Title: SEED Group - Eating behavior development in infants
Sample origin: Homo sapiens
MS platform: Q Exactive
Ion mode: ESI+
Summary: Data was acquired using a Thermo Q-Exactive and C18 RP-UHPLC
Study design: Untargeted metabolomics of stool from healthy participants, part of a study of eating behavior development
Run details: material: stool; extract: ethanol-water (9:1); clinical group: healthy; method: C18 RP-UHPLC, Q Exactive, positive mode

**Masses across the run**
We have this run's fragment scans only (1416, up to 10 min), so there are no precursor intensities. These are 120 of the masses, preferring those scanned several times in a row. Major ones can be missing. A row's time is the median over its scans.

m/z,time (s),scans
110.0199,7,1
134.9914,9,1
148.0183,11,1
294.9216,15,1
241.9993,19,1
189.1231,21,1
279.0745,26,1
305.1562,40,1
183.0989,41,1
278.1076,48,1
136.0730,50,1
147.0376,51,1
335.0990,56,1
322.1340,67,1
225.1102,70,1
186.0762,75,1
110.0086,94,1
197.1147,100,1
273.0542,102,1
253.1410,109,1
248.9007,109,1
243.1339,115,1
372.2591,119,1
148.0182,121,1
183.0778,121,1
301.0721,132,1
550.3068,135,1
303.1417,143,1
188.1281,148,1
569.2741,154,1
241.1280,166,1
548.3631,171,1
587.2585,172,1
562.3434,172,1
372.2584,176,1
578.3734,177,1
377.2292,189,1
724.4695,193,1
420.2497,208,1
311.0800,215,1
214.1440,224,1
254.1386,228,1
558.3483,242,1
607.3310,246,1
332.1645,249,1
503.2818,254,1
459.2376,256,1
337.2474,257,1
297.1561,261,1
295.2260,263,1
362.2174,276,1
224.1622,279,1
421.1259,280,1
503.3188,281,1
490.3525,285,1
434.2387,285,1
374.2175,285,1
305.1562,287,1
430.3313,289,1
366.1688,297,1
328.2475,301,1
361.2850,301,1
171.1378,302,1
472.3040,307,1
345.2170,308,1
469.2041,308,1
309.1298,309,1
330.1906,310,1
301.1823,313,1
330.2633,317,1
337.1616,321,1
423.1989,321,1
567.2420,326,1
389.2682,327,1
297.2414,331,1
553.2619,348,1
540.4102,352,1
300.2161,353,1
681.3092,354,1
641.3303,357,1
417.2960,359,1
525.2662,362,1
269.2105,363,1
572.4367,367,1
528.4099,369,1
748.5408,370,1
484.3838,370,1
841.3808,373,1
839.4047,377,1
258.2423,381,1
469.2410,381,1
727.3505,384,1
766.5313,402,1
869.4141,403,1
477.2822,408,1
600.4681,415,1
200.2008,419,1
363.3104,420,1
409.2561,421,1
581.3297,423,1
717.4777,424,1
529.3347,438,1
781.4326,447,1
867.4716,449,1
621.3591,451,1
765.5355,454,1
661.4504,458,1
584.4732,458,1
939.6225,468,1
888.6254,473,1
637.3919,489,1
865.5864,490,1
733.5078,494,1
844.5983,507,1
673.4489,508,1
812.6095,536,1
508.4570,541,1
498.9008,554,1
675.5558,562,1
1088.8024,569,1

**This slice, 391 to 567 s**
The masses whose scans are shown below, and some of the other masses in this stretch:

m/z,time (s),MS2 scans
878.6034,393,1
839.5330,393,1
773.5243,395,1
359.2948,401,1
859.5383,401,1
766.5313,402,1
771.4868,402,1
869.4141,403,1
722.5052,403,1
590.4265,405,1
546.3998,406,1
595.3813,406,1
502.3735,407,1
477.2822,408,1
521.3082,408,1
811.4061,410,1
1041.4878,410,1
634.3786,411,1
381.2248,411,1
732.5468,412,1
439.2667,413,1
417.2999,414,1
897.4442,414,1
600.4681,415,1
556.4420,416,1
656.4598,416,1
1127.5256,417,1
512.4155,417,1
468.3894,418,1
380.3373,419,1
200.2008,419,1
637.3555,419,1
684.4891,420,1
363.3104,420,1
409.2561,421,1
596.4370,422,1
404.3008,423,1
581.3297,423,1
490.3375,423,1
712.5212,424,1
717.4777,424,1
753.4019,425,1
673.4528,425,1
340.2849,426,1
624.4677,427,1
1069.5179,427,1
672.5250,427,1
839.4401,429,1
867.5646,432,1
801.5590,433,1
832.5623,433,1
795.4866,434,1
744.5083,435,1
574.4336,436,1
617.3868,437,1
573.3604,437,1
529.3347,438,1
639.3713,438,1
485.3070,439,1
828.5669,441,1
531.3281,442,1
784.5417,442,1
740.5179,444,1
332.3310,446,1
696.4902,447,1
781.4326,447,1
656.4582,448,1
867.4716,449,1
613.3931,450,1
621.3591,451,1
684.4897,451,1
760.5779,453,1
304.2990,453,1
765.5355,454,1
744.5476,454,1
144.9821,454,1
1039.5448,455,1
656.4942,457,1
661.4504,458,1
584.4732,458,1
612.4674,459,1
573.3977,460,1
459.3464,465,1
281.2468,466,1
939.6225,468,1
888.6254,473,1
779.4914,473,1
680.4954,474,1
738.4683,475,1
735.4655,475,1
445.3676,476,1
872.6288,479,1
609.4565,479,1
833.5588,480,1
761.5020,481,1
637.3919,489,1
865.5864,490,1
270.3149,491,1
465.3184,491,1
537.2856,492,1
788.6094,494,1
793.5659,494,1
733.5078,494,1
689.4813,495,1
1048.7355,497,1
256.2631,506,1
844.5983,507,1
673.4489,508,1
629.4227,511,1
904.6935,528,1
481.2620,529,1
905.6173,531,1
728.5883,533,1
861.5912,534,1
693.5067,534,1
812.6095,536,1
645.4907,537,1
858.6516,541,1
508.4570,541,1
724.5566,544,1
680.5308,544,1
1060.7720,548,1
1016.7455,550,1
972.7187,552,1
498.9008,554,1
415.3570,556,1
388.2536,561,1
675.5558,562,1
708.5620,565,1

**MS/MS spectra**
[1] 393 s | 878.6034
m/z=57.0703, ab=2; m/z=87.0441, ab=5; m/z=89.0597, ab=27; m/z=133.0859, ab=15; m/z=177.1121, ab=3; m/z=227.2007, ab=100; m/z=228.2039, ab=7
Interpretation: [M+NH4]+ of C42H84O17; probably CCCCCCCCCCCC(=O)OCCOCCOCCOCCOCCOCCOCCOCCOCCOCCOCCOCCOCCOCCOCCO or a near isomer. (p = 0.75). Class: Fatty Acyls.
Annotated peaks: 227.2007 C14H27O2+; 89.0597 C4H9O2+; 87.0441 C4H7O2+

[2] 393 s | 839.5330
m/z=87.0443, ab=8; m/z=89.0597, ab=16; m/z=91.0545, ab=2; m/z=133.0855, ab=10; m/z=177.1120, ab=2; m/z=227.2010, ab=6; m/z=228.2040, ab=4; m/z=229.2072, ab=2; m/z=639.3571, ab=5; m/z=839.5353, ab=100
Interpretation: Best ion formula, uncertain: C40H80NaO16+. (p = 0.71).
Annotated peaks: 839.5353 precursor; 639.3571 C28H56NaO14+; 227.2010 C14H27O2+; 177.1120 C8H17O4+; 91.0545 C7H7+; 89.0597 C4H9O2+; 87.0443 C4H7O2+
Possible structures for C40H80O16 [M+Na]+ (probability): CCCCCCCCCCCC(=O)OCCOCCOCCOCCOCCOCCOCCOCCOCCOCCOCCOCCOCCOCCO 0.49; not listed 0.51

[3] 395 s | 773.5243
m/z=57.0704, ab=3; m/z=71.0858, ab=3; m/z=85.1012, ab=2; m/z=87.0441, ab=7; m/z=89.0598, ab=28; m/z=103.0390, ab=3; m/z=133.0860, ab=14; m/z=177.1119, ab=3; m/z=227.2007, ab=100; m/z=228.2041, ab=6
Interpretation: [M+H]+ of C38H76O15; probably CCCCCCCCCCCC(=O)OCCOCCOCCOCCOCCOCCOCCOCCOCCOCCOCCOCCOCCO or a near isomer. (p = 0.73). Class: Fatty Acyls.
Annotated peaks: 227.2007 C14H27O2+; 89.0598 C4H9O2+; 87.0441 C4H7O2+

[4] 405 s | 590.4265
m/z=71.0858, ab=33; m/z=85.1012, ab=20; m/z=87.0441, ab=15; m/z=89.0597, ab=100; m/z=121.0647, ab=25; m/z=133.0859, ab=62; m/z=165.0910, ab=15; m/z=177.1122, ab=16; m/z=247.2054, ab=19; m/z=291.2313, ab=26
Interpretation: Tentatively CCCCCCCCCc1ccc(OCCOCCOCCOCCOCCOCCOCCOCCO)cc1 or a related isomer (C31H56O9, [M+NH4]+). (p = 0.52). Class: Phenol ethers.
Annotated peaks: 291.2313 C19H31O2+; 247.2054 C17H27O+; 165.0910 C10H13O2+; 121.0647 C8H9O+; 87.0441 C4H7O2+; 85.1012 C6H13+; 71.0858 C5H11+
Possible structures for C31H56O9 [M+NH4]+ (probability): CCCCCCCCCc1ccc(OCCOCCOCCOCCOCCOCCOCCOCCO)cc1 0.30; CCCCCCC(C)(C)c1ccc(OCCOCCOCCOCCOCCOCCOCCOCCO)cc1 0.20; not listed 0.50

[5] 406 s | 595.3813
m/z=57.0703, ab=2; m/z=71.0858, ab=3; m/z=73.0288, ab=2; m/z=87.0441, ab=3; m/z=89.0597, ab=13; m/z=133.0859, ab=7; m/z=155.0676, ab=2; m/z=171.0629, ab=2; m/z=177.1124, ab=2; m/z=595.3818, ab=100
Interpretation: Comes out with scan 4, and the two masses fit one molecule, C31H56O9, as [M+NH4]+ there and [M+Na]+ here. The ion is then C31H56NaO9+.
Annotated peaks: 595.3818 precursor; 171.0629 C6H12NaO4+; 155.0676 C6H12NaO3+; 87.0441 C4H7O2+; 73.0288 C3H5O2+; 71.0858 C5H11+; 57.0703 C4H9+
Possible structures for C31H56O9 [M+Na]+ (probability): CCCCCCC(C)(C)c1ccc(OCCOCCOCCOCCOCCOCCOCCOCCO)cc1 0.20; CCCCCCCCCc1ccc(OCCOCCOCCOCCOCCOCCOCCOCCO)cc1 0.07; not listed 0.73

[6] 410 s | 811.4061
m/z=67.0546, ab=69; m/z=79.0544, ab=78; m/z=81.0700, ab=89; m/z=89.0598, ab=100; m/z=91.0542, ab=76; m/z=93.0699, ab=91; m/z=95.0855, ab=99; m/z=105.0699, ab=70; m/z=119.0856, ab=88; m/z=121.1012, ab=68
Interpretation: Best ion formula, uncertain: C39H64NaO16+. Another ion of the same compound would help confirm this. (p = 0.68).
Annotated peaks: 121.1012 C9H13+; 119.0856 C9H11+; 105.0699 C8H9+; 95.0855 C7H11+; 93.0699 C7H9+; 91.0542 C7H7+; 89.0598 C4H9O2+; 81.0700 C6H9+; 79.0544 C6H7+; 67.0546 C5H7+

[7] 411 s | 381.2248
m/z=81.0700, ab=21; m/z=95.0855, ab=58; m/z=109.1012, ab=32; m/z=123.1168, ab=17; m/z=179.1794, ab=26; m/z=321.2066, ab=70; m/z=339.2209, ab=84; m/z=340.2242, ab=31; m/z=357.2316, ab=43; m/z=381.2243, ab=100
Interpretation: C19H34NaO6+; most likely C19H34O6 as [M+Na]+. No structure assigned. (p = 0.98).
Annotated peaks: 381.2243 precursor; 321.2066 C19H29O4+; 179.1794 C13H23+; 123.1168 C9H15+; 109.1012 C8H13+; 95.0855 C7H11+; 81.0700 C6H9+
Possible structures for C19H34O6 [M+Na]+ (probability): CCCCCCCCCCC(OC(C)=O)C(COC(C)=O)OC(C)=O (in silico) 0.10; (8,10-diacetyloxy-5,7,9-trimethyldecyl) acetate, CC(=O)OCCCCC(C)CC(C)C(OC(C)=O)C(C)COC(C)=O 0.07; 2,2-bis(acetyloxymethyl)undecyl acetate, CCCCCCCCCC(COC(C)=O)(COC(C)=O)COC(C)=O 0.03; not listed 0.80

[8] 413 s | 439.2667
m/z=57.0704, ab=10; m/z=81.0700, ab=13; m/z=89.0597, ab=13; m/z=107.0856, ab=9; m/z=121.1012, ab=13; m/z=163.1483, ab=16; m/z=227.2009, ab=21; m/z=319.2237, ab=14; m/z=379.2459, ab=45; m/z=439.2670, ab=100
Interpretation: C22H40NaO7+; most likely C22H40O7 as [M+Na]+. No structure assigned. (p = 0.99).
Annotated peaks: 439.2670 precursor; 379.2459 C20H36NaO5+; 319.2237 C18H32NaO3+; 227.2009 C14H27O2+; 163.1483 C12H19+; 121.1012 C9H13+; 107.0856 C8H11+; 89.0597 C4H9O2+; 81.0700 C6H9+; 57.0704 C4H9+

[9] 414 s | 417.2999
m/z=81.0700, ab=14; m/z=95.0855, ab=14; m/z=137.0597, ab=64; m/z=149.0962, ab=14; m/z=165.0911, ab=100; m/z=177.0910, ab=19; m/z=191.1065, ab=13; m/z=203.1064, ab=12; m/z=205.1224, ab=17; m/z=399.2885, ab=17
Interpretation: Best ion formula, uncertain: C26H41O4+. (p = 0.76).
Annotated peaks: 399.2885 C26H39O3+; 205.1224 C13H17O2+; 203.1064 C13H15O2+; 191.1065 C12H15O2+; 177.0910 C11H13O2+; 165.0911 C10H13O2+; 149.0962 C10H13O+; 137.0597 C8H9O2+; 95.0855 C7H11+; 81.0700 C6H9+

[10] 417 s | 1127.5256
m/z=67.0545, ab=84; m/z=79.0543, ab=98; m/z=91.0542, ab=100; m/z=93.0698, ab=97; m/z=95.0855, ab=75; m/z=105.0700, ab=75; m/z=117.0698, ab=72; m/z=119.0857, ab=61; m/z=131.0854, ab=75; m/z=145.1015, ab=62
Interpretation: Formula only (level 4): C55H82O24, [M+H]+.
Annotated peaks: 145.1015 C11H13+; 131.0854 C10H11+; 119.0857 C9H11+; 117.0698 C9H9+; 105.0700 C8H9+; 95.0855 C7H11+; 93.0698 C7H9+; 91.0542 C7H7+; 79.0543 C6H7+; 67.0545 C5H7+

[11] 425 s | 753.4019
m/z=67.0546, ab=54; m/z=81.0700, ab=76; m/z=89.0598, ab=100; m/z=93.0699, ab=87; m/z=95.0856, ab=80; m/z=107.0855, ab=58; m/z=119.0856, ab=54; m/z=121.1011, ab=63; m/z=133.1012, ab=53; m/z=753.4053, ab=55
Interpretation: Level 4: C39H60O14 | [M+H]+.
Annotated peaks: 753.4053 precursor; 121.1011 C9H13+; 119.0856 C9H11+; 107.0855 C8H11+; 95.0856 C7H11+; 93.0699 C7H9+; 89.0598 C4H9O2+; 81.0700 C6H9+; 67.0546 C5H7+

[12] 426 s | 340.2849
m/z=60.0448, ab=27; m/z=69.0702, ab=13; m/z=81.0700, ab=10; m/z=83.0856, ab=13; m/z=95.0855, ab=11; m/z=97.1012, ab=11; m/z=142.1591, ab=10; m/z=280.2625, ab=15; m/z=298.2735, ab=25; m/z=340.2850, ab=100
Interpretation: C20H38NO3+; most likely C20H37NO3 as [M+H]+. No structure assigned. (p = 0.80). Class: Fatty Acyls.
Annotated peaks: 340.2850 precursor; 298.2735 C18H36NO2+; 280.2625 C18H34NO+; 142.1591 C9H20N+; 97.1012 C7H13+; 95.0855 C7H11+; 83.0856 C6H11+; 81.0700 C6H9+; 69.0702 C5H9+; 60.0448 C2H6NO+

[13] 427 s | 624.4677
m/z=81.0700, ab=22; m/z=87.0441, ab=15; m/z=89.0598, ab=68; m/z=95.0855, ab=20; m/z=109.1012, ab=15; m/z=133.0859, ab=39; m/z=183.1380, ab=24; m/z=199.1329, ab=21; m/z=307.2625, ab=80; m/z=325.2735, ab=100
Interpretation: C32H66NO10+; most likely C32H62O10 as [M+NH4]+. No structure assigned. (p = 0.93).
Annotated peaks: 325.2735 C20H37O3+; 307.2625 C20H35O2+; 199.1329 C11H19O3+; 183.1380 C11H19O2+; 109.1012 C8H13+; 95.0855 C7H11+; 89.0598 C4H9O2+; 87.0441 C4H7O2+; 81.0700 C6H9+
Possible structures for C32H62O10 [M+NH4]+ (probability): CCCCCCC(O)CC=CCCCCCCCC(=O)OCCOCCOCCOCCOCCOCCOCCO (in silico) 0.10; not listed 0.90

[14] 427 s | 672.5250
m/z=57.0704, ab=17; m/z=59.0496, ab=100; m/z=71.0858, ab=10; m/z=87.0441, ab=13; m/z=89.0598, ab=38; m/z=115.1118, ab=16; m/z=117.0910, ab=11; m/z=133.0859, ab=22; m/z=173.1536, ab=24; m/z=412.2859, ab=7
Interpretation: C34H74NO11+; most likely C34H70O11 as [M+NH4]+. No structure assigned. (p = 0.93). Class: Organooxygen compounds.
Annotated peaks: 173.1536 C10H21O2+; 117.0910 C6H13O2+; 115.1118 C7H15O+; 89.0598 C4H9O2+; 87.0441 C4H7O2+; 71.0858 C5H11+; 59.0496 C3H7O+; 57.0704 C4H9+
Possible structures for C34H70O11 [M+NH4]+ (probability): CCCCOC(C)COC(C)COC(C)COC(C)COC(C)COC(C)COC(C)COC(C)COC(C)COC(C)CO 0.20; CCCCOCC(C)OCC(C)OCC(C)OCC(C)OCC(C)OCC(C)OCC(C)OCC(C)OCC(C)OCC(C)O (in silico) 0.18; not listed 0.62

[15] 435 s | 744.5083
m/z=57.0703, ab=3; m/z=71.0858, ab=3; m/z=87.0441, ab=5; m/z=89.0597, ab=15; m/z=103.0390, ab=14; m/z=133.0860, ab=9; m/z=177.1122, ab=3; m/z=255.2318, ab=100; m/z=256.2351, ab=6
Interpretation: C36H74NO14+; most likely C36H70O14 as [M+NH4]+. No structure assigned. (p = 0.91). Class: Carboxylic acids and derivatives.
Annotated peaks: 255.2318 C16H31O2+; 103.0390 C4H7O3+; 89.0597 C4H9O2+; 87.0441 C4H7O2+
Possible structures for C36H70O14 [M+NH4]+ (probability): CCCCCCCCCCCCCC(=O)OCCOCCOCCOCCOCCOCCOCCOCCOCCOCCOCC(=O)O (in silico) 0.19; not listed 0.81

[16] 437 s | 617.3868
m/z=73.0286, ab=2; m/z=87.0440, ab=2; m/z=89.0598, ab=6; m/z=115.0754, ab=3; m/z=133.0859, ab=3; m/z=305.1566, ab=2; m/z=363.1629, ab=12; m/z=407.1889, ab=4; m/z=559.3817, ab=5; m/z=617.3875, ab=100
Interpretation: C30H58NaO11+; most likely C30H58O11 as [M+Na]+. No structure assigned. (p = 0.99).
Annotated peaks: 617.3875 precursor; 407.1889 C16H32NaO10+; 363.1629 C14H28NaO9+; 305.1566 C12H26NaO7+; 115.0754 C6H11O2+; 89.0598 C4H9O2+; 87.0440 C4H7O2+; 73.0286 C3H5O2+
Possible structures for C30H58O11 [M+Na]+ (probability): CCCCCCCCCCCCCC(=O)OCCOCCOCCOCCOCCOCCOCCOCC(=O)O (in silico) 0.22; not listed 0.78

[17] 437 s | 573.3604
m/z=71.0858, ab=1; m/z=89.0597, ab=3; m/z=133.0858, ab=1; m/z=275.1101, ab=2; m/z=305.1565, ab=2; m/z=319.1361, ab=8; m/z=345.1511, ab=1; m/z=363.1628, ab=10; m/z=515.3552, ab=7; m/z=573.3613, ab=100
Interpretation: C28H54NaO10+; most likely C28H54O10 as [M+Na]+. No structure assigned. (p = 0.98).
Annotated peaks: 573.3613 precursor; 515.3552 C26H52NaO8+; 363.1628 C14H28NaO9+; 345.1511 C14H26NaO8+; 319.1361 C12H24NaO8+; 305.1565 C12H26NaO7+; 275.1101 C10H20NaO7+; 89.0597 C4H9O2+; 71.0858 C5H11+
Possible structures for C28H54O10 [M+Na]+ (probability): CCCCCCCCCCCCCC(=O)OCCOCCOCCOCCOCCOCCOCC(=O)O (in silico) 0.11; not listed 0.89

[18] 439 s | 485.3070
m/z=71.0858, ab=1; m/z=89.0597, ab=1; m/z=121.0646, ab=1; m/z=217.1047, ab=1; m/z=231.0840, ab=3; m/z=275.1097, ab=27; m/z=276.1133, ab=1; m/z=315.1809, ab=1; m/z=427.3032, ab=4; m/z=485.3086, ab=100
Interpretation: C24H46NaO8+; most likely C24H46O8 as [M+Na]+. No structure assigned. (p = 0.90). Class: Carboxylic acids and derivatives.
Annotated peaks: 485.3086 precursor; 427.3032 C22H44NaO6+; 275.1097 C10H20NaO7+; 231.0840 C8H16NaO6+
Possible structures for C24H46O8 [M+Na]+ (probability): CCCCCCCCCCCCCC(=O)OCCOCCOCCOCCOCC(=O)O (in silico) 0.21; not listed 0.79

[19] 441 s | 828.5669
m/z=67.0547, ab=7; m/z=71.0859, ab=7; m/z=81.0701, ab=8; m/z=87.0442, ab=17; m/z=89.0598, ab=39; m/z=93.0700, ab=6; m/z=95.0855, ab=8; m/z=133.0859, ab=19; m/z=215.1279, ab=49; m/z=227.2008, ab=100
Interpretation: C41H82NO15+; most likely C41H78O15 as [M+NH4]+. No structure assigned. (p = 0.92).
Annotated peaks: 227.2008 C14H27O2+; 215.1279 C11H19O4+; 95.0855 C7H11+; 93.0700 C7H9+; 89.0598 C4H9O2+; 87.0442 C4H7O2+; 81.0701 C6H9+; 71.0859 C5H11+; 67.0547 C5H7+
Possible structures for C41H78O15 [M+NH4]+ (probability): CCCCCCCCCCCC(=O)OCCOCCOCCOCCOCCOCCOCCOCCOCCOCCOC(=O)CCCCCCCC(=O)O (in silico) 0.15; not listed 0.85

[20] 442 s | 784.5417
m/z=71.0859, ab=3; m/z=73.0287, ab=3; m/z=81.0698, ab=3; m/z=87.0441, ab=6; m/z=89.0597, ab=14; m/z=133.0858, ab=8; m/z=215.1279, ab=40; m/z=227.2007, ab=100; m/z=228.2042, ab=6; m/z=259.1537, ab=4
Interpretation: C39H78NO14+; most likely C39H74O14 as [M+NH4]+. No structure assigned. (p = 0.94).
Annotated peaks: 259.1537 C13H23O5+; 227.2007 C14H27O2+; 215.1279 C11H19O4+; 89.0597 C4H9O2+; 87.0441 C4H7O2+

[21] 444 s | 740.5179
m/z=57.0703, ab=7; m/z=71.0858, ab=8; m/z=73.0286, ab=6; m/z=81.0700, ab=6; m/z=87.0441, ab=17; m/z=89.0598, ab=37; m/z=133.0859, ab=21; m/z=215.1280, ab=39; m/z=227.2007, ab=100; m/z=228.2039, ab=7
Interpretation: C37H74NO13+; most likely C37H70O13 as [M+NH4]+. No structure assigned. (p = 0.92). Class: Fatty Acyls.
Annotated peaks: 227.2007 C14H27O2+; 215.1280 C11H19O4+; 89.0598 C4H9O2+; 87.0441 C4H7O2+; 81.0700 C6H9+; 73.0286 C3H5O2+; 71.0858 C5H11+; 57.0703 C4H9+
Possible structures for C37H70O13 [M+NH4]+ (probability): CCCCCCCCCCCC(=O)OCCOCCOCCOCCOCCOCCOCCOCCOC(=O)CCCCCCCC(=O)O (in silico) 0.15; C#CCOCCOCCOCCOCCOCCOCCOCCOCCOCCOCCOCCOC(=O)CCCCCCCCCCC 0.03; not listed 0.82

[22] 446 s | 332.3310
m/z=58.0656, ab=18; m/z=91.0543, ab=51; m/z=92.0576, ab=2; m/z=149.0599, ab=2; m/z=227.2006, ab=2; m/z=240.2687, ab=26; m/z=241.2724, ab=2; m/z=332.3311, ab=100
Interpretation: Composition C23H42N+; not identified further. (p = 1.00). Class: Benzene and substituted derivatives.
Annotated peaks: 332.3311 precursor; 240.2687 C16H34N+; 91.0543 C7H7+; 58.0656 C3H8N+

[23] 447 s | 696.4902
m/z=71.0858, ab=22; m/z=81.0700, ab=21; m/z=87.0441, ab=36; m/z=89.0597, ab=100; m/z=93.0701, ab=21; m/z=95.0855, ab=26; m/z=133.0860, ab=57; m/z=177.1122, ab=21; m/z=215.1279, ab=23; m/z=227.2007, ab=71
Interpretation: C35H70NO12+; most likely C35H66O12 as [M+NH4]+. No structure assigned. (p = 0.88).
Annotated peaks: 227.2007 C14H27O2+; 215.1279 C11H19O4+; 177.1122 C8H17O4+; 95.0855 C7H11+; 93.0701 C7H9+; 89.0597 C4H9O2+; 87.0441 C4H7O2+; 81.0700 C6H9+; 71.0858 C5H11+
Possible structures for C35H66O12 [M+NH4]+ (probability): CCCCCCCCCCCC(=O)OCCOCCOCCOCCOCCOCCOCCOC(=O)CCCCCCCC(=O)O (in silico) 0.14; C#CCOCCOCCOCCOCCOCCOCCOCCOCCOCCOCCOC(=O)CCCCCCCCCCC 0.04; not listed 0.82

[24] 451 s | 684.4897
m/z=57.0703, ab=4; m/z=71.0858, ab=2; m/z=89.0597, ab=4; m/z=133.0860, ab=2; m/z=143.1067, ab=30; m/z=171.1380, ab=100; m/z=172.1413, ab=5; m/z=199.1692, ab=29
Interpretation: C34H70NO12+; most likely C34H66O12 as [M+NH4]+. No structure assigned. (p = 0.99). Class: Fatty Acyls.
Annotated peaks: 199.1692 C12H23O2+; 171.1380 C10H19O2+; 143.1067 C8H15O2+; 57.0703 C4H9+
Possible structures for C34H66O12 [M+NH4]+ (probability): CCCCCCCC(=O)OCCOCCOCCOCCOCCOCCOCCOCCOCCOC(=O)CCCCCCC 0.43; CCCCCCCCCC(=O)OCCOCCOCCOCCOCCOCCOCCOCCOCCOC(=O)CCCCC 0.36; CCCCCCCC(=O)OCCOCCOCCOCCOCCOCCOCCOCCOCCOC(=O)C(CC)CCCC 0.03; not listed 0.18

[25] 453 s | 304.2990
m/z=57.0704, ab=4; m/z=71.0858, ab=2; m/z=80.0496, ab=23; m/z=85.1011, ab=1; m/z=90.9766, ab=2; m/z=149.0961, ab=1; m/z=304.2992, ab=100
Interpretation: Cetylpyridinium, CCCCCCCCCCCCCCCC[n+]1ccccc1 or a close isomer (C21H38N, [M]+). (p = 0.93). Class: Pyridines and derivatives.
Annotated peaks: 304.2992 precursor; 80.0496 C5H6N+; 71.0858 C5H11+; 57.0704 C4H9+

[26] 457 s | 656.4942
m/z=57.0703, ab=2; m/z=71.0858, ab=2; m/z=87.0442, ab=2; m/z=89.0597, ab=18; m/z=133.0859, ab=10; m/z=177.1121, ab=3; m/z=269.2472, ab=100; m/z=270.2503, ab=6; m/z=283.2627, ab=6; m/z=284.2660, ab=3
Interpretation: C33H70NO11+; most likely C33H66O11 as [M+NH4]+. No structure assigned. (p = 0.91). Class: Fatty Acyls.
Annotated peaks: 283.2627 C18H35O2+; 269.2472 C17H33O2+; 89.0597 C4H9O2+
Possible structures for C33H66O11 [M+NH4]+ (probability): CCCCCCCCCCCCCCC(=O)OCCOCCOCCOCCOCCOCCOCCOCCOCCO (in silico) 0.16; CC(C)CCCCCCCCCCCC(=O)OCCOCCOCCOCCOCCOCCOCCOCCOCCO (in silico) 0.03; not listed 0.81

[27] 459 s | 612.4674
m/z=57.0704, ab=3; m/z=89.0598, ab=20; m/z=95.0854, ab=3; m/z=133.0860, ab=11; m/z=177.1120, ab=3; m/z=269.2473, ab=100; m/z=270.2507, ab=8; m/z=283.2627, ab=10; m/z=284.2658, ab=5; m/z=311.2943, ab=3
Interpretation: C31H66NO10+; most likely C31H62O10 as [M+NH4]+. No structure assigned. (p = 0.98). Class: Fatty Acyls.
Annotated peaks: 283.2627 C18H35O2+; 269.2473 C17H33O2+; 89.0598 C4H9O2+
Possible structures for C31H62O10 [M+NH4]+ (probability): CCCCCCCCCCCCCCC(=O)OCCOCCOCCOCCOCCOCCOCCOCCO (in silico) 0.17; CC(C)CCCCCCCCCCCC(=O)OCCOCCOCCOCCOCCOCCOCCOCCO (in silico) 0.03; not listed 0.80

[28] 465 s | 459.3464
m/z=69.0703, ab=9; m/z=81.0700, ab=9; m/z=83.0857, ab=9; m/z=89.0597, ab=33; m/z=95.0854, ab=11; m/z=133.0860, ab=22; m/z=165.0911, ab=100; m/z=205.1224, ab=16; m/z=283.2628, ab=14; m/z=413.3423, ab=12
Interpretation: C29H47O4+; most likely C29H46O4 as [M+H]+. No structure assigned. (p = 0.94). Class: Prenol lipids.
Annotated peaks: 413.3423 C28H45O2+; 283.2628 C18H35O2+; 205.1224 C13H17O2+; 165.0911 C10H13O2+; 95.0854 C7H11+; 83.0857 C6H11+; 81.0700 C6H9+; 69.0703 C5H9+
Possible structures for C29H46O4 [M+H]+ (probability): CC(=CCCC(C)CCCC(C)CCCC1(C)CCc2c(C)c(O)c(C)c(C)c2O1)C(=O)O (in silico) 0.12; Cc1c(C)c2c(c(C=O)c1O)CCC(C)(C(=O)CCC(C)CCCC(C)CCCC(C)C)O2 0.03; not listed 0.85

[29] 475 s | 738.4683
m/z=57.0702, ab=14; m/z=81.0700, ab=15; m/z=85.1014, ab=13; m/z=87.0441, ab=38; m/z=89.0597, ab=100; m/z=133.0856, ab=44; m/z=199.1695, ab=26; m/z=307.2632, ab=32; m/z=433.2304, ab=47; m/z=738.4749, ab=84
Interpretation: Fragments with one fitting formula: 89.0597 C4H9O2+, 87.0441 C4H7O2+, 85.1014 C6H13+, 81.0700 C6H9+, 57.0702 C4H9+. Formula: undetermined. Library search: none.

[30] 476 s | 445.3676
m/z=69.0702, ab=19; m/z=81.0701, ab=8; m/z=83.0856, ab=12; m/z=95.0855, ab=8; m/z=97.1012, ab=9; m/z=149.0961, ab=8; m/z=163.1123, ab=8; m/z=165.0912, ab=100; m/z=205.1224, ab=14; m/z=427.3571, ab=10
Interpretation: Composition C29H49O3+; not identified further. (p = 1.00). Class: Prenol lipids.
Annotated peaks: 427.3571 C29H47O2+; 205.1224 C13H17O2+; 165.0912 C10H13O2+; 163.1123 C11H15O+; 149.0961 C10H13O+; 97.1012 C7H13+; 95.0855 C7H11+; 83.0856 C6H11+; 81.0701 C6H9+; 69.0702 C5H9+

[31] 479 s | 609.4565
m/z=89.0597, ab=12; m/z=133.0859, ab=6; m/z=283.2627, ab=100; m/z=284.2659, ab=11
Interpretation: [M+H]+ of C32H64O10; probably CCCCCCCCCCCCCCCC(=O)OCCOCCOCCOCCOCCOCCOCCOCCO or a near isomer. (p = 0.73). Class: Fatty Acyls.
Annotated peaks: 283.2627 C18H35O2+; 89.0597 C4H9O2+

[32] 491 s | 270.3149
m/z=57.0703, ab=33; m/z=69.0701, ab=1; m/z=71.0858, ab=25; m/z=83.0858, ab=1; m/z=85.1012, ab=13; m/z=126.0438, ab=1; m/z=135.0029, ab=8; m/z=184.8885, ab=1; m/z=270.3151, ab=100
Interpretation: Composition C18H40N+; not identified further. (p = 1.00). Class: Organonitrogen compounds.
Annotated peaks: 270.3151 precursor; 85.1012 C6H13+; 71.0858 C5H11+; 57.0703 C4H9+

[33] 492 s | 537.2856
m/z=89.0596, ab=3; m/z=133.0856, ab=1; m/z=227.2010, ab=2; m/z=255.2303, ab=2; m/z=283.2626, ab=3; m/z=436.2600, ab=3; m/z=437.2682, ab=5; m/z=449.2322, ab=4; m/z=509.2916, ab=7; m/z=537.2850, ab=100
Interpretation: Best ion formula, uncertain: C33H37N4O3+. (p = 0.61).
Annotated peaks: 537.2850 precursor; 509.2916 C32H37N4O2+; 449.2322 C29H29N4O+; 437.2682 C29H33N4+; 227.2010 C14H27O2+
Possible structures for C33H36N4O3 [M+H]+ (probability): C=Cc1c(C)c2cc3nc(c(C)c4nc(cc5[nH]c(cc1[nH]2)c(C)c5CC)C(C)=C4)C(CCC(=O)OC=O)C3C 0.10; not listed 0.90

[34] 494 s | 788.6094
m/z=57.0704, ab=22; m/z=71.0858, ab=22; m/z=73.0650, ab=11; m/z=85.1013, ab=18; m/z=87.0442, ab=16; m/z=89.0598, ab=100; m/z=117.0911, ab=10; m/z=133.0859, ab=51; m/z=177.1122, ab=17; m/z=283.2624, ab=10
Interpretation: C40H86NO13+; most likely C40H82O13 as [M+NH4]+. No structure assigned. (p = 0.99). Class: Organooxygen compounds.
Annotated peaks: 283.2624 C18H35O2+; 177.1122 C8H17O4+; 117.0911 C6H13O2+; 89.0598 C4H9O2+; 87.0442 C4H7O2+; 85.1013 C6H13+; 73.0650 C4H9O+; 71.0858 C5H11+; 57.0704 C4H9+

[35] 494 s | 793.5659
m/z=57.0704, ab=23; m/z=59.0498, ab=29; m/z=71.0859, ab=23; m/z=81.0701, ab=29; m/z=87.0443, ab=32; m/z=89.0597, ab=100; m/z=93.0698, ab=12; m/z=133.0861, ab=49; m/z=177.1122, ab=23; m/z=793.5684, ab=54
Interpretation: Appears at about the same time as scan 34, and the two masses fit one molecule, C40H82O13, as [M+NH4]+ there and [M+Na]+ here. The ion is then C40H82NaO13+.
Annotated peaks: 793.5684 precursor; 177.1122 C8H17O4+; 93.0698 C7H9+; 89.0597 C4H9O2+; 87.0443 C4H7O2+; 81.0701 C6H9+; 71.0859 C5H11+; 59.0498 C3H7O+; 57.0704 C4H9+

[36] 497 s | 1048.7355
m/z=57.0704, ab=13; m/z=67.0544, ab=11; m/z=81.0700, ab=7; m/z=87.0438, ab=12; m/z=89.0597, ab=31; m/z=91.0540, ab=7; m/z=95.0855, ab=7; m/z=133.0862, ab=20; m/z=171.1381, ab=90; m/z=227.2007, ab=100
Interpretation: C52H106NO19+; most likely C52H102O19 as [M+NH4]+. No structure assigned. (p = 0.77).
Annotated peaks: 227.2007 C14H27O2+; 171.1381 C10H19O2+; 95.0855 C7H11+; 91.0540 C7H7+; 89.0597 C4H9O2+; 87.0438 C4H7O2+; 81.0700 C6H9+; 67.0544 C5H7+; 57.0704 C4H9+
Possible structures for C52H102O19 [M+NH4]+ (probability): CCCCCCCCCCCC(=O)OCCOCCOCCOCCOCCOCCOCCOCCOCCOCCOCCOCCOCCOCCOCCOCCOC(=O)CCCCCCC (in silico) 0.19; not listed 0.81

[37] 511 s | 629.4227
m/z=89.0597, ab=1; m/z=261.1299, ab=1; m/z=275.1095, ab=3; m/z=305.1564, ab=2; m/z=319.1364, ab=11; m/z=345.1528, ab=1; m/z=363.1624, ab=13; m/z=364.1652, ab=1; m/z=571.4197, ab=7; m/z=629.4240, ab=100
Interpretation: C32H62NaO10+; most likely C32H62O10 as [M+Na]+. No structure assigned. (p = 0.95). Class: Carboxylic acids and derivatives.
Annotated peaks: 629.4240 precursor; 363.1624 C14H28NaO9+; 319.1364 C12H24NaO8+; 305.1564 C12H26NaO7+; 275.1095 C10H20NaO7+; 261.1299 C10H22NaO6+; 89.0597 C4H9O2+
Possible structures for C32H62O10 [M+Na]+ (probability): CCCCCCCCCCCCCCCCCC(=O)OCCOCCOCCOCCOCCOCCOCC(=O)O 0.51; not listed 0.49

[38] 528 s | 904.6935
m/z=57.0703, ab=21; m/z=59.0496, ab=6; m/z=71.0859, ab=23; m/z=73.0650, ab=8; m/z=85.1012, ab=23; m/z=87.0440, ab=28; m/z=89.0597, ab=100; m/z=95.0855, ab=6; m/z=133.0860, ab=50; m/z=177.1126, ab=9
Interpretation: C46H98NO15+; most likely C46H94O15 as [M+NH4]+. No structure assigned. (p = 0.91). Class: Organooxygen compounds.
Annotated peaks: 177.1126 C8H17O4+; 95.0855 C7H11+; 89.0597 C4H9O2+; 87.0440 C4H7O2+; 85.1012 C6H13+; 73.0650 C4H9O+; 71.0859 C5H11+; 59.0496 C3H7O+; 57.0703 C4H9+
Possible structures for C46H94O15 [M+NH4]+ (probability): CCCCCCCCCCCCCCCCCCOCCOCCOCCOCCOCCOCCOCCOCCOCCOCCOCCOCCOCCOCCO 0.49; not listed 0.51

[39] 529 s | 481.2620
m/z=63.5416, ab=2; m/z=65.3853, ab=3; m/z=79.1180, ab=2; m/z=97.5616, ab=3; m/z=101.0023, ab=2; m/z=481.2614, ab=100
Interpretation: Best ion formula, uncertain: C20H42NaO11+. Another ion of the same compound would help confirm this.

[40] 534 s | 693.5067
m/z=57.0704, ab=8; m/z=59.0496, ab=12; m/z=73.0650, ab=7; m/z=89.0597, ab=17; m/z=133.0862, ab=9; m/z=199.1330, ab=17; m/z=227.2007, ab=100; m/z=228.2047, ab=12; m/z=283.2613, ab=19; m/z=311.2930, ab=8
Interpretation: Tentatively cholic acid-C18:2, CCCCCC=CCC=CCCCCCCCC(=O)OC1CCC2(C)C(C1)CC(O)C1C2CC(O)C2(C)C(C(C)CCC(=O)O)CCC12 or a related isomer (C42H70O6, [M+Na]+). A better scan would help confirm this. (p = 0.69).
Annotated peaks: 227.2007 C14H27O2+; 199.1330 C11H19O3+; 73.0650 C4H9O+; 59.0496 C3H7O+; 57.0704 C4H9+
Possible structures for C42H70O6 [M+Na]+ (probability): cholic acid-C18:2, CCCCCC=CCC=CCCCCCCCC(=O)OC1CCC2(C)C(C1)CC(O)C1C2CC(O)C2(C)C(C(C)CCC(=O)O)CCC12 0.35; not listed 0.65

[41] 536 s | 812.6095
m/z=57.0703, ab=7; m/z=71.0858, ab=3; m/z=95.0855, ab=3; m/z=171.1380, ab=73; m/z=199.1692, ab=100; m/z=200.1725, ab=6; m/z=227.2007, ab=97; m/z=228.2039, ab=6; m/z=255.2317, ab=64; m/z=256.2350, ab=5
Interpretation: C42H86NO13+; most likely C42H82O13 as [M+NH4]+. No structure assigned. (p = 0.98).
Annotated peaks: 255.2317 C16H31O2+; 227.2007 C14H27O2+; 199.1692 C12H23O2+; 171.1380 C10H19O2+; 57.0703 C4H9+
Possible structures for C42H82O13 [M+NH4]+ (probability): CCCCCCCCCCCC(=O)OCCOCCOCCOCCOCCOCCOCCOCCOCCOCCOC(=O)CCCCCCCCC 0.32; CCCCCCCCCCCCCC(=O)OCCOCCOCCOCCOCCOCCOCCOCCOCCOCCOC(=O)CCCCCCC (in silico) 0.09; not listed 0.59

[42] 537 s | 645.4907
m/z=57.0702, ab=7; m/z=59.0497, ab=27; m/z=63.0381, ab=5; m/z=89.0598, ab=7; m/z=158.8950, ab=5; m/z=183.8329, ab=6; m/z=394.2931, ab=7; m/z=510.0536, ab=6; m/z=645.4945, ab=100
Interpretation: C34H70NaO9+; most likely C34H70O9 as [M+Na]+. No structure assigned. (p = 0.92). Class: Organooxygen compounds. Another ion of the same compound would help confirm this.
Annotated peaks: 645.4945 precursor; 59.0497 C3H7O+; 57.0702 C4H9+

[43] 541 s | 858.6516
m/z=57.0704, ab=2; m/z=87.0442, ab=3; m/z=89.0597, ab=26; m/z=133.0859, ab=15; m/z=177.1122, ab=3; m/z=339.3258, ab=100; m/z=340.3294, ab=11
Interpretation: C44H92NO14+; most likely C44H88O14 as [M+NH4]+. No structure assigned. (p = 0.88).
Annotated peaks: 339.3258 C22H43O2+; 89.0597 C4H9O2+
Possible structures for C44H88O14 [M+NH4]+ (probability): CCCCCCCCCCCCCCCCCCCC(=O)OCCOCCOCCOCCOCCOCCOCCOCCOCCOCCOCCOCCO (in silico) 0.18; CCCCCCCCC=CCCCCCCCCOCCOCCOCCOCCOCCOCCOCCOCCOCCOCCOCCOCCOCCO (in silico) 0.03; not listed 0.79

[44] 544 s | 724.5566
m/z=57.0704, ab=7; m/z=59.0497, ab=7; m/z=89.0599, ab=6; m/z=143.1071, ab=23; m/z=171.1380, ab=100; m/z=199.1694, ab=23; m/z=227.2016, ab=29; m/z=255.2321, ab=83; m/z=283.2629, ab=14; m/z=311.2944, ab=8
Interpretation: C38H78NO11+; most likely C38H74O11 as [M+NH4]+. No structure assigned. (p = 0.93).
Annotated peaks: 311.2944 C20H39O2+; 283.2629 C18H35O2+; 255.2321 C16H31O2+; 227.2016 C14H27O2+; 199.1694 C12H23O2+; 171.1380 C10H19O2+; 143.1071 C8H15O2+; 59.0497 C3H7O+; 57.0704 C4H9+
Possible structures for C38H74O11 [M+NH4]+ (probability): CCCCCCCCCCCCCC(=O)OCCOCCOCCOCCOCCOCCOCCOCCOC(=O)CCCCCCC (in silico) 0.15; CCCCCCCCCCCCCC(=O)OCCOCCOCCOCCOCCOCCOCCOCCOC(=O)C(CC)CCCC (in silico) 0.04; CCCCCCCCCCCC(=O)OCCOCCOCCOCCOCCOCCOCCOCCOC(=O)CCCCCCCCC 0.03; not listed 0.78

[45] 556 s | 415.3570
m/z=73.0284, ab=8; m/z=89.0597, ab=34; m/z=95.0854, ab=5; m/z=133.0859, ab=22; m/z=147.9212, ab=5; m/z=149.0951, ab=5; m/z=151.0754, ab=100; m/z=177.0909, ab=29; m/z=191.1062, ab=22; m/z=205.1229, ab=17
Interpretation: Best ion formula, uncertain: C28H47O2+. (p = 0.74). Class: Prenol lipids.
Annotated peaks: 205.1229 C13H17O2+; 191.1062 C12H15O2+; 177.0909 C11H13O2+; 151.0754 C9H11O2+; 95.0854 C7H11+; 73.0284 C3H5O2+
Possible structures for C28H46O2 [M+H]+ (probability): CC(C)=CCCC(C)CCCC(C)CCCC1(C)CCc2c(C)c(O)cc(C)c2O1 0.20; CC(=CCCC1(C)CCc2cc(O)c(C)c(C)c2O1)CCCC(C)CCCC(C)C 0.20; not listed 0.60

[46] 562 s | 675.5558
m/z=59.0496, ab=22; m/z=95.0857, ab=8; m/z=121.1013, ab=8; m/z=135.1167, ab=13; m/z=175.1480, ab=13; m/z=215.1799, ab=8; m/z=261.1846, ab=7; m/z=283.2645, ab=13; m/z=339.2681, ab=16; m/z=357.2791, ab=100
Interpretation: Composition C42H75O6+; not identified further. (p = 0.90). Class: Steroids and steroid derivatives.
Annotated peaks: 357.2791 C24H37O2+; 339.2681 C24H35O+; 283.2645 C18H35O2+; 261.1846 C17H25O2+; 215.1799 C16H23+; 175.1480 C13H19+; 135.1167 C10H15+; 121.1013 C9H13+; 95.0857 C7H11+; 59.0496 C3H7O+

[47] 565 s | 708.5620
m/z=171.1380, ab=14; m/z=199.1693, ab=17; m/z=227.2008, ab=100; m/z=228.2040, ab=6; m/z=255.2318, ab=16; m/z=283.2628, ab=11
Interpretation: C38H78NO10+; most likely C38H74O10 as [M+NH4]+. No structure assigned. (p = 0.96). Class: Glycerolipids.
Annotated peaks: 283.2628 C18H35O2+; 255.2318 C16H31O2+; 227.2008 C14H27O2+; 199.1693 C12H23O2+; 171.1380 C10H19O2+
Possible structures for C38H74O10 [M+NH4]+ (probability): CCCCCCCCCCCC(=O)OCCOCCOCCOCCOCCOCCOCCOC(=O)CCCCCCCCCCC 0.48; not listed 0.52

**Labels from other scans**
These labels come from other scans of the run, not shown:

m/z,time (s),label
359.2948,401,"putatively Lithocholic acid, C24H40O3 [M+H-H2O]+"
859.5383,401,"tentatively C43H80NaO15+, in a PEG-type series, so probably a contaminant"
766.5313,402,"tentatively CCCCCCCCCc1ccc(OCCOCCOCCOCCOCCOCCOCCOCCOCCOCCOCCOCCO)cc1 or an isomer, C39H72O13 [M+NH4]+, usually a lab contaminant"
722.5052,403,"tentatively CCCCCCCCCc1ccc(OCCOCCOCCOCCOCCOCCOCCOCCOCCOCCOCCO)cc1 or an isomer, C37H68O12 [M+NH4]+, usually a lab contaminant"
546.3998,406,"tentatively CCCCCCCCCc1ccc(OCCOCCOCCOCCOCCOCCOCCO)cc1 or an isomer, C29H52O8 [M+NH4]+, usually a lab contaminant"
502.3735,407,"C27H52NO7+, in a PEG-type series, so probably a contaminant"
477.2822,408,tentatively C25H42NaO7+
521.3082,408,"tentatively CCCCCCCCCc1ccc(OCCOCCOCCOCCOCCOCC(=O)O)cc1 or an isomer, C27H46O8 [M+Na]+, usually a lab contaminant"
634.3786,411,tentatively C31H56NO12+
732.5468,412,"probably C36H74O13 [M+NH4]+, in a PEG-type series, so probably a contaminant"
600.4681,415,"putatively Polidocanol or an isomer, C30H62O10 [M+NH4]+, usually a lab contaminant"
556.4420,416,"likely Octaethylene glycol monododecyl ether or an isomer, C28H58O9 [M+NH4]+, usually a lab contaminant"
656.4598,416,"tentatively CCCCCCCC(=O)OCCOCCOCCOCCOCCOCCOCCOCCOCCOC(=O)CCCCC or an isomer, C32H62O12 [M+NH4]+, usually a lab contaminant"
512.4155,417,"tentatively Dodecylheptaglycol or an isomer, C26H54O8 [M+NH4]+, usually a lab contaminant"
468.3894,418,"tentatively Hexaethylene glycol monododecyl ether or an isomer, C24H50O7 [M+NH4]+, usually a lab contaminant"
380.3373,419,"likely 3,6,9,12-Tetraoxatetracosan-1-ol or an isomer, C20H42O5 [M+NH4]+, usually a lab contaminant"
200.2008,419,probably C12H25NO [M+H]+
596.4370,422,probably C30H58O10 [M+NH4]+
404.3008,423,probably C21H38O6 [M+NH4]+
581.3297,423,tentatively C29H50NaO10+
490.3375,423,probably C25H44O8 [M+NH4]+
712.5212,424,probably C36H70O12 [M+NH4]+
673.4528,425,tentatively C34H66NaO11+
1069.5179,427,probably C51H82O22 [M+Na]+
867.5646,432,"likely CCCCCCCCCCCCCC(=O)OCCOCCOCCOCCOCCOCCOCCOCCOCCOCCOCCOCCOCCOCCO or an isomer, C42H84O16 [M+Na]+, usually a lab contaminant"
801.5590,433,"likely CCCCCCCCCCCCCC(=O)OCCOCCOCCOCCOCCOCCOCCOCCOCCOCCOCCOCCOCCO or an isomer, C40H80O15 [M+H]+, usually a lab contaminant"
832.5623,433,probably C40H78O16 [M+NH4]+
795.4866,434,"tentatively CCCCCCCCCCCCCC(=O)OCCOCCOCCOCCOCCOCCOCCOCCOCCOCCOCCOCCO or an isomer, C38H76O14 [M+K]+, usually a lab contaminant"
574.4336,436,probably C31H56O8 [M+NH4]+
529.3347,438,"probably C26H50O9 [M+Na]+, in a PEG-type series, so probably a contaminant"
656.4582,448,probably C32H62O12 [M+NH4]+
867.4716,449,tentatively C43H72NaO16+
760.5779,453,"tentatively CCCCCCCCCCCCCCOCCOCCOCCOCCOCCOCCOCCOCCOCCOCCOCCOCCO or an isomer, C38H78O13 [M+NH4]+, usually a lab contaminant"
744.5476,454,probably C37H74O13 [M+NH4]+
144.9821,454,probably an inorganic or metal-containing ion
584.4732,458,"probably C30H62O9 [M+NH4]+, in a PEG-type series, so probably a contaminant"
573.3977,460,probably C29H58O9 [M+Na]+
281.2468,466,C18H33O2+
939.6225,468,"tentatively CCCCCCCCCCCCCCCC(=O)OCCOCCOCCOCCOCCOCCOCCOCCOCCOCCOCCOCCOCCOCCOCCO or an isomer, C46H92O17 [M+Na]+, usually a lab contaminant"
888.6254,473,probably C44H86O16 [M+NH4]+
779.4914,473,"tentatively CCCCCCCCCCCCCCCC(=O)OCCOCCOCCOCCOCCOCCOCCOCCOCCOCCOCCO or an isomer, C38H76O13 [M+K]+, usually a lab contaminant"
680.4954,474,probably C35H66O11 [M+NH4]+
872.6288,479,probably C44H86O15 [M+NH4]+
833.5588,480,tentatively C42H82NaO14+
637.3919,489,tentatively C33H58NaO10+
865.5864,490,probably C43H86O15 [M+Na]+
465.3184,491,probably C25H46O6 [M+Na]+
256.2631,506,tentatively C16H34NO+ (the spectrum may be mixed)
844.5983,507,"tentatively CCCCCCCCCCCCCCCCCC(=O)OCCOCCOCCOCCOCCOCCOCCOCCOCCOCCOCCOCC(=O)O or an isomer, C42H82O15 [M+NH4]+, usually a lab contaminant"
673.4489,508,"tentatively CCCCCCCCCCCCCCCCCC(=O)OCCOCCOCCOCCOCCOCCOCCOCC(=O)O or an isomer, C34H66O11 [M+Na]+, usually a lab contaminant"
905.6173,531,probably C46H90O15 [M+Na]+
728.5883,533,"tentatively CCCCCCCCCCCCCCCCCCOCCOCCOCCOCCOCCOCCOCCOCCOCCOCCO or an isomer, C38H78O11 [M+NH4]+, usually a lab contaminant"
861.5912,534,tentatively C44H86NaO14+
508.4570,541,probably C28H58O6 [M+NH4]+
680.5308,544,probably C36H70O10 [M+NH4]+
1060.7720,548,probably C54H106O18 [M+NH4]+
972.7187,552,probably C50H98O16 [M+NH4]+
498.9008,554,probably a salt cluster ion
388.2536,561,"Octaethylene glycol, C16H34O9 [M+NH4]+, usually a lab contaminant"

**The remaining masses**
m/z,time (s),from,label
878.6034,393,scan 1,"likely CCCCCCCCCCCC(=O)OCCOCCOCCOCCOCCOCCOCCOCCOCCOCCOCCOCCOCCOCCOCCO or an isomer, C42H84O17 [M+NH4]+, usually a lab contaminant"
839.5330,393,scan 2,tentatively C40H80NaO16+
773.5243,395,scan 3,"likely CCCCCCCCCCCC(=O)OCCOCCOCCOCCOCCOCCOCCOCCOCCOCCOCCOCCOCCO or an isomer, C38H76O15 [M+H]+, usually a lab contaminant"
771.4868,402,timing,"probably [M+Na]+ of the molecule that gives 766.5313 (C39H72O13), usually a lab contaminant"
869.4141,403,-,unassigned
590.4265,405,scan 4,"tentatively CCCCCCCCCc1ccc(OCCOCCOCCOCCOCCOCCOCCOCCO)cc1 or an isomer, C31H56O9 [M+NH4]+, usually a lab contaminant"
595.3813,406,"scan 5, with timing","probably [M+Na]+ of the molecule that gives 590.4265 (tentatively CCCCCCCCCc1ccc(OCCOCCOCCOCCOCCOCCOCCOCCO)cc1 or an isomer), usually a lab contaminant"
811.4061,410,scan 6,tentatively C39H64NaO16+
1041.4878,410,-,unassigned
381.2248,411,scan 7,probably C19H34O6 [M+Na]+
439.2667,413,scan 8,probably C22H40O7 [M+Na]+
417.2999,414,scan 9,tentatively C26H41O4+
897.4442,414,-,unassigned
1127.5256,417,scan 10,probably C55H82O24 [M+H]+
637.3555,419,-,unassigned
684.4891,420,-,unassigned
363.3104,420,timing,"probably [M+H]+ of the molecule that gives 380.3373 (likely 3,6,9,12-Tetraoxatetracosan-1-ol or an isomer), usually a lab contaminant"
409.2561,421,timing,probably [M+Na]+ of the molecule that gives 404.3008 (C21H38O6)
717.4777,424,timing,probably [M+Na]+ of the molecule that gives 712.5212 (C36H70O12)
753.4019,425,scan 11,probably C39H60O14 [M+H]+
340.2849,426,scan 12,probably C20H37NO3 [M+H]+
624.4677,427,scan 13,probably C32H62O10 [M+NH4]+
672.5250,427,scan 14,probably C34H70O11 [M+NH4]+
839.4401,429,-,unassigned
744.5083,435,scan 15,probably C36H70O14 [M+NH4]+
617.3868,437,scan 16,"probably C30H58O11 [M+Na]+, in a PEG-type series, so probably a contaminant"
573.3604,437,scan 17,"probably C28H54O10 [M+Na]+, in a PEG-type series, so probably a contaminant"
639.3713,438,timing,"probably [M+2Na-H]+ of the molecule that gives 617.3868 (C30H58O11), in a PEG-type series, so probably a contaminant"
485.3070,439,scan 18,"probably C24H46O8 [M+Na]+, in a PEG-type series, so probably a contaminant"
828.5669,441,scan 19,probably C41H78O15 [M+NH4]+
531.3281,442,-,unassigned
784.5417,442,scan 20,probably C39H74O14 [M+NH4]+
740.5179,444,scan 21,probably C37H70O13 [M+NH4]+
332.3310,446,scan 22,C23H42N+
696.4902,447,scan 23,probably C35H66O12 [M+NH4]+
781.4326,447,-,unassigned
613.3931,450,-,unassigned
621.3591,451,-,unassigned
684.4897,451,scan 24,probably C34H66O12 [M+NH4]+
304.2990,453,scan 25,"Cetylpyridinium or an isomer, C21H38N [M]+, usually a lab contaminant"
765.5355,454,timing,"probably [M+Na]+ of the molecule that gives 760.5779 (C38H78O13), usually a lab contaminant"
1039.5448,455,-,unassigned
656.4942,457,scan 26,probably C33H66O11 [M+NH4]+
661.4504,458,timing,probably [M+Na]+ of the molecule that gives 656.4942 (C33H66O11)
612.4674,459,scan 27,probably C31H62O10 [M+NH4]+
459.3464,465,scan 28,probably C29H46O4 [M+H]+
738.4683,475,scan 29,unassigned
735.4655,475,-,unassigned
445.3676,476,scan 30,C29H49O3+
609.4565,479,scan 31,"likely CCCCCCCCCCCCCCCC(=O)OCCOCCOCCOCCOCCOCCOCCOCCO or an isomer, C32H64O10 [M+H]+, usually a lab contaminant"
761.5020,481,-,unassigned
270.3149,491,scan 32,C18H40N+
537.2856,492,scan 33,tentatively C33H37N4O3+
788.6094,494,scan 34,probably C40H82O13 [M+NH4]+
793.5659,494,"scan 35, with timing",probably [M+Na]+ of the molecule that gives 788.6094 (C40H82O13)
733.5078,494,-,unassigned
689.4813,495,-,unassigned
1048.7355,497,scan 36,probably C52H102O19 [M+NH4]+
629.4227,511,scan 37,"probably C32H62O10 [M+Na]+, in a PEG-type series, so probably a contaminant"
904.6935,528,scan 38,probably C46H94O15 [M+NH4]+
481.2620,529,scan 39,tentatively C20H42NaO11+
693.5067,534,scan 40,"tentatively cholic acid-C18:2 or an isomer, C42H70O6 [M+Na]+"
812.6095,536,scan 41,probably C42H82O13 [M+NH4]+
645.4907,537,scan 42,probably C34H70O9 [M+Na]+
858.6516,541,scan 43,probably C44H88O14 [M+NH4]+
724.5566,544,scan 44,probably C38H74O11 [M+NH4]+
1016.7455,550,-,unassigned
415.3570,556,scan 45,tentatively C28H47O2+
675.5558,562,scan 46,C42H75O6+
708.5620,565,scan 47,probably C38H74O10 [M+NH4]+

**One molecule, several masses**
- At 402 s, 2 masses probably come from one molecule, tentatively CCCCCCCCCc1ccc(OCCOCCOCCOCCOCCOCCOCCOCCOCCOCCOCCOCCO)cc1 or an isomer (C39H72O13), usually a lab contaminant: 766.5313 [M+NH4]+ and 771.4868 [M+Na]+.
- At 405 s, 2 masses probably come from one molecule, tentatively CCCCCCCCCc1ccc(OCCOCCOCCOCCOCCOCCOCCOCCO)cc1 or an isomer (C31H56O9), usually a lab contaminant: 590.4265 [M+NH4]+ and 595.3813 [M+Na]+.
- At 419 s, 2 masses probably come from one molecule, likely 3,6,9,12-Tetraoxatetracosan-1-ol or an isomer (C20H42O5), usually a lab contaminant: 380.3373 [M+NH4]+ and 363.3104 [M+H]+.
- At 423 s, 2 masses probably come from one molecule, C21H38O6: 404.3008 [M+NH4]+ and 409.2561 [M+Na]+.
- At 424 s, 2 masses probably come from one molecule, C36H70O12: 712.5212 [M+NH4]+ and 717.4777 [M+Na]+.
- At 437 s, 2 masses probably come from one molecule, C30H58O11, in a PEG-type series, so probably a contaminant: 617.3868 [M+Na]+ and 639.3713 [M+2Na-H]+.
- At 453 s, 2 masses probably come from one molecule, tentatively CCCCCCCCCCCCCCOCCOCCOCCOCCOCCOCCOCCOCCOCCOCCOCCOCCO or an isomer (C38H78O13), usually a lab contaminant: 760.5779 [M+NH4]+ and 765.5355 [M+Na]+.
- At 457 s, 2 masses probably come from one molecule, C33H66O11: 656.4942 [M+NH4]+ and 661.4504 [M+Na]+.
- At 494 s, 2 masses probably come from one molecule, C40H82O13: 788.6094 [M+NH4]+ and 793.5659 [M+Na]+.